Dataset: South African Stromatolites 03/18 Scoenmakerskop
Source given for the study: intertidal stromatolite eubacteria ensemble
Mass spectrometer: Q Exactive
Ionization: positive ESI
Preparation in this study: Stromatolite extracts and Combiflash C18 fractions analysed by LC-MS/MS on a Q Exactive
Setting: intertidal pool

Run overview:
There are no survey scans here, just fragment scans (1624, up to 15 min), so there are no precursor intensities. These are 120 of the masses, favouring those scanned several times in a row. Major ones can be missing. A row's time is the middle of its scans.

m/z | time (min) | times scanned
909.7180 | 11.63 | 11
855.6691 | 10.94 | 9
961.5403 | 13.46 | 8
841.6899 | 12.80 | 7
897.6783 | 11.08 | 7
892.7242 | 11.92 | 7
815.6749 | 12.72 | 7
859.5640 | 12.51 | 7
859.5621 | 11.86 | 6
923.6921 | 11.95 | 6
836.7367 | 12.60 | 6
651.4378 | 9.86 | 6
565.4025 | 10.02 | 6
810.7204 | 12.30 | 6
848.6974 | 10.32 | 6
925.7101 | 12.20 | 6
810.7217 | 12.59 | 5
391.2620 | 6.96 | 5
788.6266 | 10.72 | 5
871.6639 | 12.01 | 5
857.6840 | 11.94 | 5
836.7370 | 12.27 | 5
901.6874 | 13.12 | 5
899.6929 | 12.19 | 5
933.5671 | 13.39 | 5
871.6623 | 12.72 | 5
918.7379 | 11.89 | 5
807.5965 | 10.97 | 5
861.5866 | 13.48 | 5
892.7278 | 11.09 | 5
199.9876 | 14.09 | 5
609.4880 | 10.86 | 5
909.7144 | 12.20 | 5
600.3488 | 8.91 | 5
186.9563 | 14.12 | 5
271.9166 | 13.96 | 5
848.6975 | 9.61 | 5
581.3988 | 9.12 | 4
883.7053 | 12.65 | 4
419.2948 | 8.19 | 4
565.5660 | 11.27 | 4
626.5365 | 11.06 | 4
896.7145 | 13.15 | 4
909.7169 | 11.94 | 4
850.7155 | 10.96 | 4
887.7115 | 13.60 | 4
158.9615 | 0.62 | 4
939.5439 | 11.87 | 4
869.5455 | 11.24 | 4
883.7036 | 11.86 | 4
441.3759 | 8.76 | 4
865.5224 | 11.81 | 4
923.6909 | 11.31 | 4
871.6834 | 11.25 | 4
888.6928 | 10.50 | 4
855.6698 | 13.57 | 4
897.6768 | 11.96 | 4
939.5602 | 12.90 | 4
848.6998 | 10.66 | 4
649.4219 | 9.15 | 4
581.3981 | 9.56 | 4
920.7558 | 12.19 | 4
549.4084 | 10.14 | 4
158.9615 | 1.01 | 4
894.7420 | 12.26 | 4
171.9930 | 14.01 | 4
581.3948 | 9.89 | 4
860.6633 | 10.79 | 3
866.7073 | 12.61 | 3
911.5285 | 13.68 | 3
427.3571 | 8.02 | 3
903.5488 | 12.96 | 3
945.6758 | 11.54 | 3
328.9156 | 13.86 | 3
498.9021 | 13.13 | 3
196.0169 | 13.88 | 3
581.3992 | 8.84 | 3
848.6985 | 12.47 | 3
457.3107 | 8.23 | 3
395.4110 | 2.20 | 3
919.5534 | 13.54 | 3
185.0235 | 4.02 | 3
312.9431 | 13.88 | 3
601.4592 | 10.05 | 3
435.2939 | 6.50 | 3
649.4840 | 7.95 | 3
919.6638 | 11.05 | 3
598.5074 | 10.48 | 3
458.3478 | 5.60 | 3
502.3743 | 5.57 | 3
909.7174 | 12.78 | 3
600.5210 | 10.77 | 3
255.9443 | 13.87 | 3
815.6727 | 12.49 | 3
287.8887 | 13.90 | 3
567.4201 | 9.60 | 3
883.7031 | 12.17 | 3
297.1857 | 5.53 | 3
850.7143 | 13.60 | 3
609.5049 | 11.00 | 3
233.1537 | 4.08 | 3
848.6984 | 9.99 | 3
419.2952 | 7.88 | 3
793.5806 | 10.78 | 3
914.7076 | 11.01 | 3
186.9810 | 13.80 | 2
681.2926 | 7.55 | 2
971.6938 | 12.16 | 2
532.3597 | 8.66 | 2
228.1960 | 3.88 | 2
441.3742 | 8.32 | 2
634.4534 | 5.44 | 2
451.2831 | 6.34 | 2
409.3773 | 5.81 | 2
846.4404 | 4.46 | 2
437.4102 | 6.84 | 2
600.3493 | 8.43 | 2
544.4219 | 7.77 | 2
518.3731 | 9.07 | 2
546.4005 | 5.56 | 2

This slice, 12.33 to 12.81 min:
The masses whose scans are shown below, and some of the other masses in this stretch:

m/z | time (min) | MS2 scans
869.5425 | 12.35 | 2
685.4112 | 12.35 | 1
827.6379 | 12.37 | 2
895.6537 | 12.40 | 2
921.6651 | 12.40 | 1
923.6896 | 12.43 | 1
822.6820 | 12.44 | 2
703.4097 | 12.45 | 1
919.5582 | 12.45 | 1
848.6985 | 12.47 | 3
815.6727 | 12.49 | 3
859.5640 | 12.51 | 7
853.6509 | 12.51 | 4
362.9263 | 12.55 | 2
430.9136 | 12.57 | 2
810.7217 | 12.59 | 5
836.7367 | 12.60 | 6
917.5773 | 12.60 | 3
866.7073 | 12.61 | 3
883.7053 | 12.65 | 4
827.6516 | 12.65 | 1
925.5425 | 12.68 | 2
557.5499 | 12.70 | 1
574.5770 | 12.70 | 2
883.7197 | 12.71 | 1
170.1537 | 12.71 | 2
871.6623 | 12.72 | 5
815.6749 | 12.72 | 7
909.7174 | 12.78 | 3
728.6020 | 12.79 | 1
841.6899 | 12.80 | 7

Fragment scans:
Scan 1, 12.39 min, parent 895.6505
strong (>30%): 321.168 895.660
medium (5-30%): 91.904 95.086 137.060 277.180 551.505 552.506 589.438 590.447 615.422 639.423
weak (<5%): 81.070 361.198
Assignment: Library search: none. No formula scored well. Small ions: 95.086 C7H11+, 81.070 C6H9+.

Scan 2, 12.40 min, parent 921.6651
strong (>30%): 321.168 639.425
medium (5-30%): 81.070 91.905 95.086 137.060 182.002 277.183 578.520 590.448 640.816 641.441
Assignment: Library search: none. No formula scored well. Small ions: 95.086 C7H11+, 81.070 C6H9+.

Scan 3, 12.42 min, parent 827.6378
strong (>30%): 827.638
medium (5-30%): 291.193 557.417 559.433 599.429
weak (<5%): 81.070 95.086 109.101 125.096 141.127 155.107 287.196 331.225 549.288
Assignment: Best ion formula, uncertain: C49H88NaO8+.
Assigned peaks:
81.070 = C6H9+
95.086 = C7H11+
109.101 = C8H13+
125.096 = C8H13O+
141.127 = C9H17O+
155.107 = C9H15O2+
291.193 = C16H28NaO3+
331.225 = C19H32NaO3+
557.417 = C33H58NaO5+
559.433 = C33H60NaO5+
599.429 = C35H60NaO6+
827.638 = C49H88NaO8+ precursor

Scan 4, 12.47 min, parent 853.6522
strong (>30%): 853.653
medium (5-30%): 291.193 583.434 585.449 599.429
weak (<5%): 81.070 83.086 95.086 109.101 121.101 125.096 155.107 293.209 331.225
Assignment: Best ion formula, uncertain: C51H90NaO8+.
Assigned peaks:
81.070 = C6H9+
83.086 = C6H11+
95.086 = C7H11+
109.101 = C8H13+
121.101 = C9H13+
125.096 = C8H13O+
155.107 = C9H15O2+
291.193 = C16H28NaO3+
293.209 = C16H30NaO3+
331.225 = C19H32NaO3+
583.434 = C35H60NaO5+
585.449 = C35H62NaO5+
599.429 = C35H60NaO6+
853.653 = C51H90NaO8+ precursor

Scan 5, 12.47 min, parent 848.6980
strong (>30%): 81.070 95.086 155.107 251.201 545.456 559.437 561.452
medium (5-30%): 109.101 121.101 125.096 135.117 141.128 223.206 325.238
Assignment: Best ion formula, uncertain: C51H94NO8+.
Assigned peaks:
81.070 = C6H9+
95.086 = C7H11+
109.101 = C8H13+
121.101 = C9H13+
125.096 = C8H13O+
135.117 = C10H15+
141.128 = C9H17O+
155.107 = C9H15O2+
223.206 = C15H27O+
251.201 = C16H27O2+
325.238 = C19H33O4+
545.456 = C35H61O4+
559.437 = C35H59O5+
561.452 = C35H61O5+

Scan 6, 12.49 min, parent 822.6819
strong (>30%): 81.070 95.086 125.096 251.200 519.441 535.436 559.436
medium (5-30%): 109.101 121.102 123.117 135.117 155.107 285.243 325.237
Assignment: Best ion formula, uncertain: C49H92NO8+.
Assigned peaks:
81.070 = C6H9+
95.086 = C7H11+
109.101 = C8H13+
121.102 = C9H13+
123.117 = C9H15+
125.096 = C8H13O+
135.117 = C10H15+
155.107 = C9H15O2+
251.200 = C16H27O2+
285.243 = C17H33O3+
325.237 = C19H33O4+
519.441 = C33H59O4+
535.436 = C33H59O5+

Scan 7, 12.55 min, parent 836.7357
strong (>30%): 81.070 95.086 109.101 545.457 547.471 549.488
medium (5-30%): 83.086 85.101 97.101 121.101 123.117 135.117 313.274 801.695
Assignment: Best ion formula, uncertain: C51H98NO7+.
Assigned peaks:
81.070 = C6H9+
83.086 = C6H11+
85.101 = C6H13+
95.086 = C7H11+
97.101 = C7H13+
109.101 = C8H13+
121.101 = C9H13+
123.117 = C9H15+
135.117 = C10H15+
313.274 = C19H37O3+
547.471 = C35H63O4+
549.488 = C35H65O4+
801.695 = C51H93O6+ (H2O + NH3 lost)

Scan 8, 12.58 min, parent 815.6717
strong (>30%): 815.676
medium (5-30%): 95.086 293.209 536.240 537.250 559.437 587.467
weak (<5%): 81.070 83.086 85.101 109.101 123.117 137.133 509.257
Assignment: Best ion formula, uncertain: C49H92NaO7+. This ion alone may not settle the call.

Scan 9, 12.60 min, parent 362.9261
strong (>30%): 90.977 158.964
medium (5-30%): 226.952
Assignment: Likely salt cluster ion. (p = 0.80)

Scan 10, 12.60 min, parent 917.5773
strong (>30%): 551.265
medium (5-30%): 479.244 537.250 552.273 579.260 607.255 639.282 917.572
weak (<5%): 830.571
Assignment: Best ion formula, uncertain: C56H77N4O7+. (p = 0.68).
Assigned peaks:
537.250 = C32H33N4O4+
551.265 = C33H35N4O4+
552.273 = C30H38N3O7+
579.260 = C34H35N4O5+
607.255 = C35H35N4O6+
639.282 = C36H39N4O7+
917.572 = C56H77N4O7+ precursor
Ranked candidates for C56H76N4O7 [M+H]+:
C=Cc1c(C)c2cc3nc(c4c5nc(cc6[nH]c(cc1[nH]2)c(C)c6CC)C(C)=C5C(=O)OC4(OC)C(=O)OC)C(CCC(=O)OCC=C(C)CCCC(C)CCCC(C)CCCC(C)C)C3C: 12%
C=Cc1c2[nH]c(c1C)C=C1N=C(C(=C(O)C(=O)OC)C3=NC(=CC4=NC(=C2)C(C)=C4CC)C(C)=C3C(=O)OC)C(CCC(=O)OCC=C(C)CCCC(C)CCCC(C)CCCC(C)C)C1C: 6%
not listed: 82%

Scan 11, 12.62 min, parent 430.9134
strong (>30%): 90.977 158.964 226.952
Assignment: Likely salt cluster ion. (p = 0.84)

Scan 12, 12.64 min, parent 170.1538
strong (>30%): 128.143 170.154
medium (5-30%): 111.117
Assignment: C10H20NO+; most likely C10H19NO as [M+H]+. No structure assigned. (p = 0.92).
Assigned peaks:
111.117 = C8H15+ (C2H5NO lost)
128.143 = C8H18N+ (C2H2O lost)
170.154 = C10H20NO+ precursor

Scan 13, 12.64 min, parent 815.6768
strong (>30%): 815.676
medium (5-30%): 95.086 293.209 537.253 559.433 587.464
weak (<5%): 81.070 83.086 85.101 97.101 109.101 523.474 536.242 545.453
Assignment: Best ion formula, uncertain: C51H91O7+. This ion alone may not settle the call.

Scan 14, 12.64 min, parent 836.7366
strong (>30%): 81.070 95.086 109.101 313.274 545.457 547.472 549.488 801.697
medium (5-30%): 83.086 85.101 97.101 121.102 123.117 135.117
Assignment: Best ion formula, uncertain: C51H98NO7+.
Assigned peaks:
81.070 = C6H9+
83.086 = C6H11+
85.101 = C6H13+
95.086 = C7H11+
97.101 = C7H13+
109.101 = C8H13+
121.102 = C9H13+
123.117 = C9H15+
135.117 = C10H15+
313.274 = C19H37O3+
547.472 = C35H63O4+
549.488 = C35H65O4+
801.697 = C51H93O6+ (H2O + NH3 lost)

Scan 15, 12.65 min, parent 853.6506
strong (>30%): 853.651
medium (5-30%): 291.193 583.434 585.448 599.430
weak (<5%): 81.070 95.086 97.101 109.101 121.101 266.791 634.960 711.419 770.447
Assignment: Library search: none. No formula scored well. Small ions: 121.101 C9H13+, 109.101 C8H13+, 97.101 C7H13+, 95.086 C7H11+, 81.070 C6H9+.

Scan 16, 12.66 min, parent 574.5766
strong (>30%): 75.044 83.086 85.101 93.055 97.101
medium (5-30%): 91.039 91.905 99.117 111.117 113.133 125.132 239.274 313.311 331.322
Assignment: Best ion formula, uncertain: C35H76NO4+. (p = 0.51).
Assigned peaks:
75.044 = C3H7O2+
83.086 = C6H11+
85.101 = C6H13+
91.039 = C3H7O3+
93.055 = C3H9O3+
97.101 = C7H13+
99.117 = C7H15+
111.117 = C8H15+
113.133 = C8H17+
125.132 = C9H17+
239.274 = C17H35+
313.311 = C20H41O2+
331.322 = C20H43O3+

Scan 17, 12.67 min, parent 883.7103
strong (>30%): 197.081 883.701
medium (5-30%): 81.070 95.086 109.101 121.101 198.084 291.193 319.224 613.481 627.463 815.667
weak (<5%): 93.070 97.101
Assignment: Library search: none. No formula scored well. Small ions: 121.101 C9H13+, 109.101 C8H13+, 97.101 C7H13+, 95.086 C7H11+, 93.070 C7H9+, 81.070 C6H9+.

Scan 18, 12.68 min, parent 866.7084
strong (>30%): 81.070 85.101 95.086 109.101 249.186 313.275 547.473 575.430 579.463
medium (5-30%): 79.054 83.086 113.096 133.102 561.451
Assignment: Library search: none. No formula scored well. Small ions: 133.102 C10H13+, 113.096 C7H13O+, 109.101 C8H13+, 95.086 C7H11+, 85.101 C6H13+, 83.086 C6H11+, 81.070 C6H9+, 79.054 C6H7+.

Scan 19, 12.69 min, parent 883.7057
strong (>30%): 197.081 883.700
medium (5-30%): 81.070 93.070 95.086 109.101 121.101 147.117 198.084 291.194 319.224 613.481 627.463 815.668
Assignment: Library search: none. No formula scored well. Small ions: 147.117 C11H15+, 121.101 C9H13+, 109.101 C8H13+, 95.086 C7H11+, 93.070 C7H9+, 81.070 C6H9+.

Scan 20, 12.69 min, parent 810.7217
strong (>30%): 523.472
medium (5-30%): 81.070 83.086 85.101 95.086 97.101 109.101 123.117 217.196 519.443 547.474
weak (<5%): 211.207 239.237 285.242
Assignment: Best ion formula, uncertain: C49H96NO7+.
Assigned peaks:
81.070 = C6H9+
83.086 = C6H11+
85.101 = C6H13+
95.086 = C7H11+
97.101 = C7H13+
109.101 = C8H13+
123.117 = C9H15+
211.207 = C14H27O+
217.196 = C16H25+
239.237 = C16H31O+
285.242 = C17H33O3+
523.472 = C33H63O4+

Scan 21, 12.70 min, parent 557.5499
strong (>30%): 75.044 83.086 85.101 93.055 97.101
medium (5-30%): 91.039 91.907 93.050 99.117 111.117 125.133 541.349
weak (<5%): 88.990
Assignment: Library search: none. Formula candidates: C35H73O4+, score 0.70. Top candidate: [M+H]+ of C35H72O4. Under C35H73O4+: assigned product ions: 125.133 C9H17+, 111.117 C8H15+, 99.117 C7H15+, 97.101 C7H13+, 93.055 C3H9O3+, 91.039 C3H7O3+, 85.101 C6H13+, 83.086 C6H11+, 75.044 C3H7O2+.

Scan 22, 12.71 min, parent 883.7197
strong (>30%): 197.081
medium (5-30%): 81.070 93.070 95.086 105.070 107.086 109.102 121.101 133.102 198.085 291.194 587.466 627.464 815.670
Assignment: Best ion formula, uncertain: C59H95O5+. (p = 0.51).
Assigned peaks:
81.070 = C6H9+
93.070 = C7H9+
95.086 = C7H11+
105.070 = C8H9+
107.086 = C8H11+
109.102 = C8H13+
121.101 = C9H13+
133.102 = C10H13+
197.081 = C10H13O4+
587.466 = C37H63O5+
815.670 = C58H87O2+

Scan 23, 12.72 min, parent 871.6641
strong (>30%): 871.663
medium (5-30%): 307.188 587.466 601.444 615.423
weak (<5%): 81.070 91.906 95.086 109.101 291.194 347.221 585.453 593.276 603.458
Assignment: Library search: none. No formula scored well. Small ions: 109.101 C8H13+, 95.086 C7H11+, 81.070 C6H9+.

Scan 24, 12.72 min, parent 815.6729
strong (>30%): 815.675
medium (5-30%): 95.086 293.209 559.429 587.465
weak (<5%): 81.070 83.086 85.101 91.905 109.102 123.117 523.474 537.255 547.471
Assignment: Best ion formula, uncertain: C49H92NaO7+.
Assigned peaks:
81.070 = C6H9+
83.086 = C6H11+
85.101 = C6H13+
95.086 = C7H11+
109.102 = C8H13+
123.117 = C9H15+
293.209 = C16H30NaO3+
523.474 = C33H63O4+
587.465 = C35H64NaO5+
815.675 = C49H92NaO7+ precursor

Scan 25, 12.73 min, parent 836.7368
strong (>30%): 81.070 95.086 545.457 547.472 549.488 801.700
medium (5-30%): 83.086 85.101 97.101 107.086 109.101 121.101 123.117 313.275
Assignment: Best ion formula, uncertain: C51H98NO7+.
Assigned peaks:
81.070 = C6H9+
83.086 = C6H11+
85.101 = C6H13+
95.086 = C7H11+
97.101 = C7H13+
107.086 = C8H11+
109.101 = C8H13+
121.101 = C9H13+
123.117 = C9H15+
313.275 = C19H37O3+
547.472 = C35H63O4+
549.488 = C35H65O4+
801.700 = C51H93O6+ (H2O + NH3 lost)

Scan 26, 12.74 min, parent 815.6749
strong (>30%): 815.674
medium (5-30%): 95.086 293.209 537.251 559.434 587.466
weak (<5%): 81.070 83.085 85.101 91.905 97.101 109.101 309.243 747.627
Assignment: Best ion formula, uncertain: C49H92NaO7+.
Assigned peaks:
81.070 = C6H9+
83.085 = C6H11+
85.101 = C6H13+
95.086 = C7H11+
97.101 = C7H13+
109.101 = C8H13+
293.209 = C16H30NaO3+
309.243 = C19H33O3+
559.434 = C33H60NaO5+
587.466 = C35H64NaO5+
815.674 = C49H92NaO7+ precursor

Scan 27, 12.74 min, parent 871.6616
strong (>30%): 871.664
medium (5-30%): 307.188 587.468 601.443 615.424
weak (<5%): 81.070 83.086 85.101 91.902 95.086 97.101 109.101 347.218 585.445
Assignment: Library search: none. No formula scored well. Small ions: 109.101 C8H13+, 97.101 C7H13+, 95.086 C7H11+, 85.101 C6H13+, 83.086 C6H11+, 81.070 C6H9+.

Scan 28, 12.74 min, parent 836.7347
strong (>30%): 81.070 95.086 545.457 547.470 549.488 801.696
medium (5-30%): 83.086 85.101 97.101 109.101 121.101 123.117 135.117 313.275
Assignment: Best ion formula, uncertain: C51H98NO7+.
Assigned peaks:
81.070 = C6H9+
83.086 = C6H11+
85.101 = C6H13+
95.086 = C7H11+
97.101 = C7H13+
109.101 = C8H13+
121.101 = C9H13+
123.117 = C9H15+
135.117 = C10H15+
313.275 = C19H37O3+
549.488 = C35H65O4+
801.696 = C51H93O6+ (H2O + NH3 lost)

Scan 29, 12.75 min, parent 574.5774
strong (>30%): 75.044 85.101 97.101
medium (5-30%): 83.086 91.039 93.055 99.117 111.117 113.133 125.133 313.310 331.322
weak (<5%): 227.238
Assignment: Best ion formula, uncertain: C35H76NO4+. (p = 0.51).
Assigned peaks:
75.044 = C3H7O2+
83.086 = C6H11+
85.101 = C6H13+
91.039 = C3H7O3+
93.055 = C3H9O3+
97.101 = C7H13+
99.117 = C7H15+
111.117 = C8H15+
113.133 = C8H17+
125.133 = C9H17+
313.310 = C20H41O2+
331.322 = C20H43O3+

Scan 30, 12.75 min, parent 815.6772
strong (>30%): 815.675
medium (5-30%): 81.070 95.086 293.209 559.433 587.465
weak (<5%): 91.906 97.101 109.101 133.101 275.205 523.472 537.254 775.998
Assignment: Best ion formula, uncertain: C49H92NaO7+. This ion alone may not settle the call. (p = 0.51).
Assigned peaks:
81.070 = C6H9+
95.086 = C7H11+
97.101 = C7H13+
109.101 = C8H13+
133.101 = C10H13+
293.209 = C16H30NaO3+
559.433 = C33H60NaO5+
587.465 = C35H64NaO5+
815.675 = C49H92NaO7+ precursor

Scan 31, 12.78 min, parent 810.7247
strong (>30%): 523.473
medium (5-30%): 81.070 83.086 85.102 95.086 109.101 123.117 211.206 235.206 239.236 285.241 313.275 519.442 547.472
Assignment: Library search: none. No formula scored well. Small ions: 123.117 C9H15+, 109.101 C8H13+, 95.086 C7H11+, 85.102 C6H13+, 83.086 C6H11+, 81.070 C6H9+.

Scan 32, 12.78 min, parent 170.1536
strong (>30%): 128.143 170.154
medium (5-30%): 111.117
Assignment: C10H20NO+; most likely C10H19NO as [M+H]+. No structure assigned. (p = 0.92).
Assigned peaks:
111.117 = C8H15+ (C2H5NO lost)
128.143 = C8H18N+ (C2H2O lost)
170.154 = C10H20NO+ precursor

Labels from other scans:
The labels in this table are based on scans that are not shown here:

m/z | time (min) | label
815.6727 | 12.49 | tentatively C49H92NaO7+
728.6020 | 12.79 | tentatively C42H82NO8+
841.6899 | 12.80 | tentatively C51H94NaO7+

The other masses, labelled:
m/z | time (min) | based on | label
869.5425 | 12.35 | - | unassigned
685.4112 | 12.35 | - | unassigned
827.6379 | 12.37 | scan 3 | tentatively C49H88NaO8+
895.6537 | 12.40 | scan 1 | unassigned
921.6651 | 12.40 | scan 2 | unassigned
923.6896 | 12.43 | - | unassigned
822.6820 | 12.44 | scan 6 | tentatively C49H92NO8+
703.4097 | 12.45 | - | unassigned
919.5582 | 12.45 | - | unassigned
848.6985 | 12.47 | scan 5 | tentatively C51H94NO8+
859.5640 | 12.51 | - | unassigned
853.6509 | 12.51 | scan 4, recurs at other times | tentatively C51H90NaO8+ (perhaps background, or a peak's tail)
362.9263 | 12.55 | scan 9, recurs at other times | probably a salt cluster ion (perhaps background, or a peak's tail)
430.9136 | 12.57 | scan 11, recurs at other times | probably a salt cluster ion (perhaps background, or a peak's tail)
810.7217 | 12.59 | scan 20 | tentatively C49H96NO7+
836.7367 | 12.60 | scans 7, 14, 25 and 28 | tentatively C51H98NO7+
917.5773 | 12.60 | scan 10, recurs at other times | tentatively C56H77N4O7+ (perhaps background, or a peak's tail)
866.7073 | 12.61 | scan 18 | unassigned
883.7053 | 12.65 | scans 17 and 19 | unassigned
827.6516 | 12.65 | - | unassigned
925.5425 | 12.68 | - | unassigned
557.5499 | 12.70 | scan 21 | unassigned
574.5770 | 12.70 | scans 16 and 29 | tentatively C35H76NO4+
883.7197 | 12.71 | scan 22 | tentatively C59H95O5+
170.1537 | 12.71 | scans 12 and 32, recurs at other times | probably C10H19NO [M+H]+ (perhaps background, or a peak's tail)
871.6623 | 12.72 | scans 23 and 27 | unassigned
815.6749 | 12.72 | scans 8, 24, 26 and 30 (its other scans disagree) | tentatively C49H92NaO7+
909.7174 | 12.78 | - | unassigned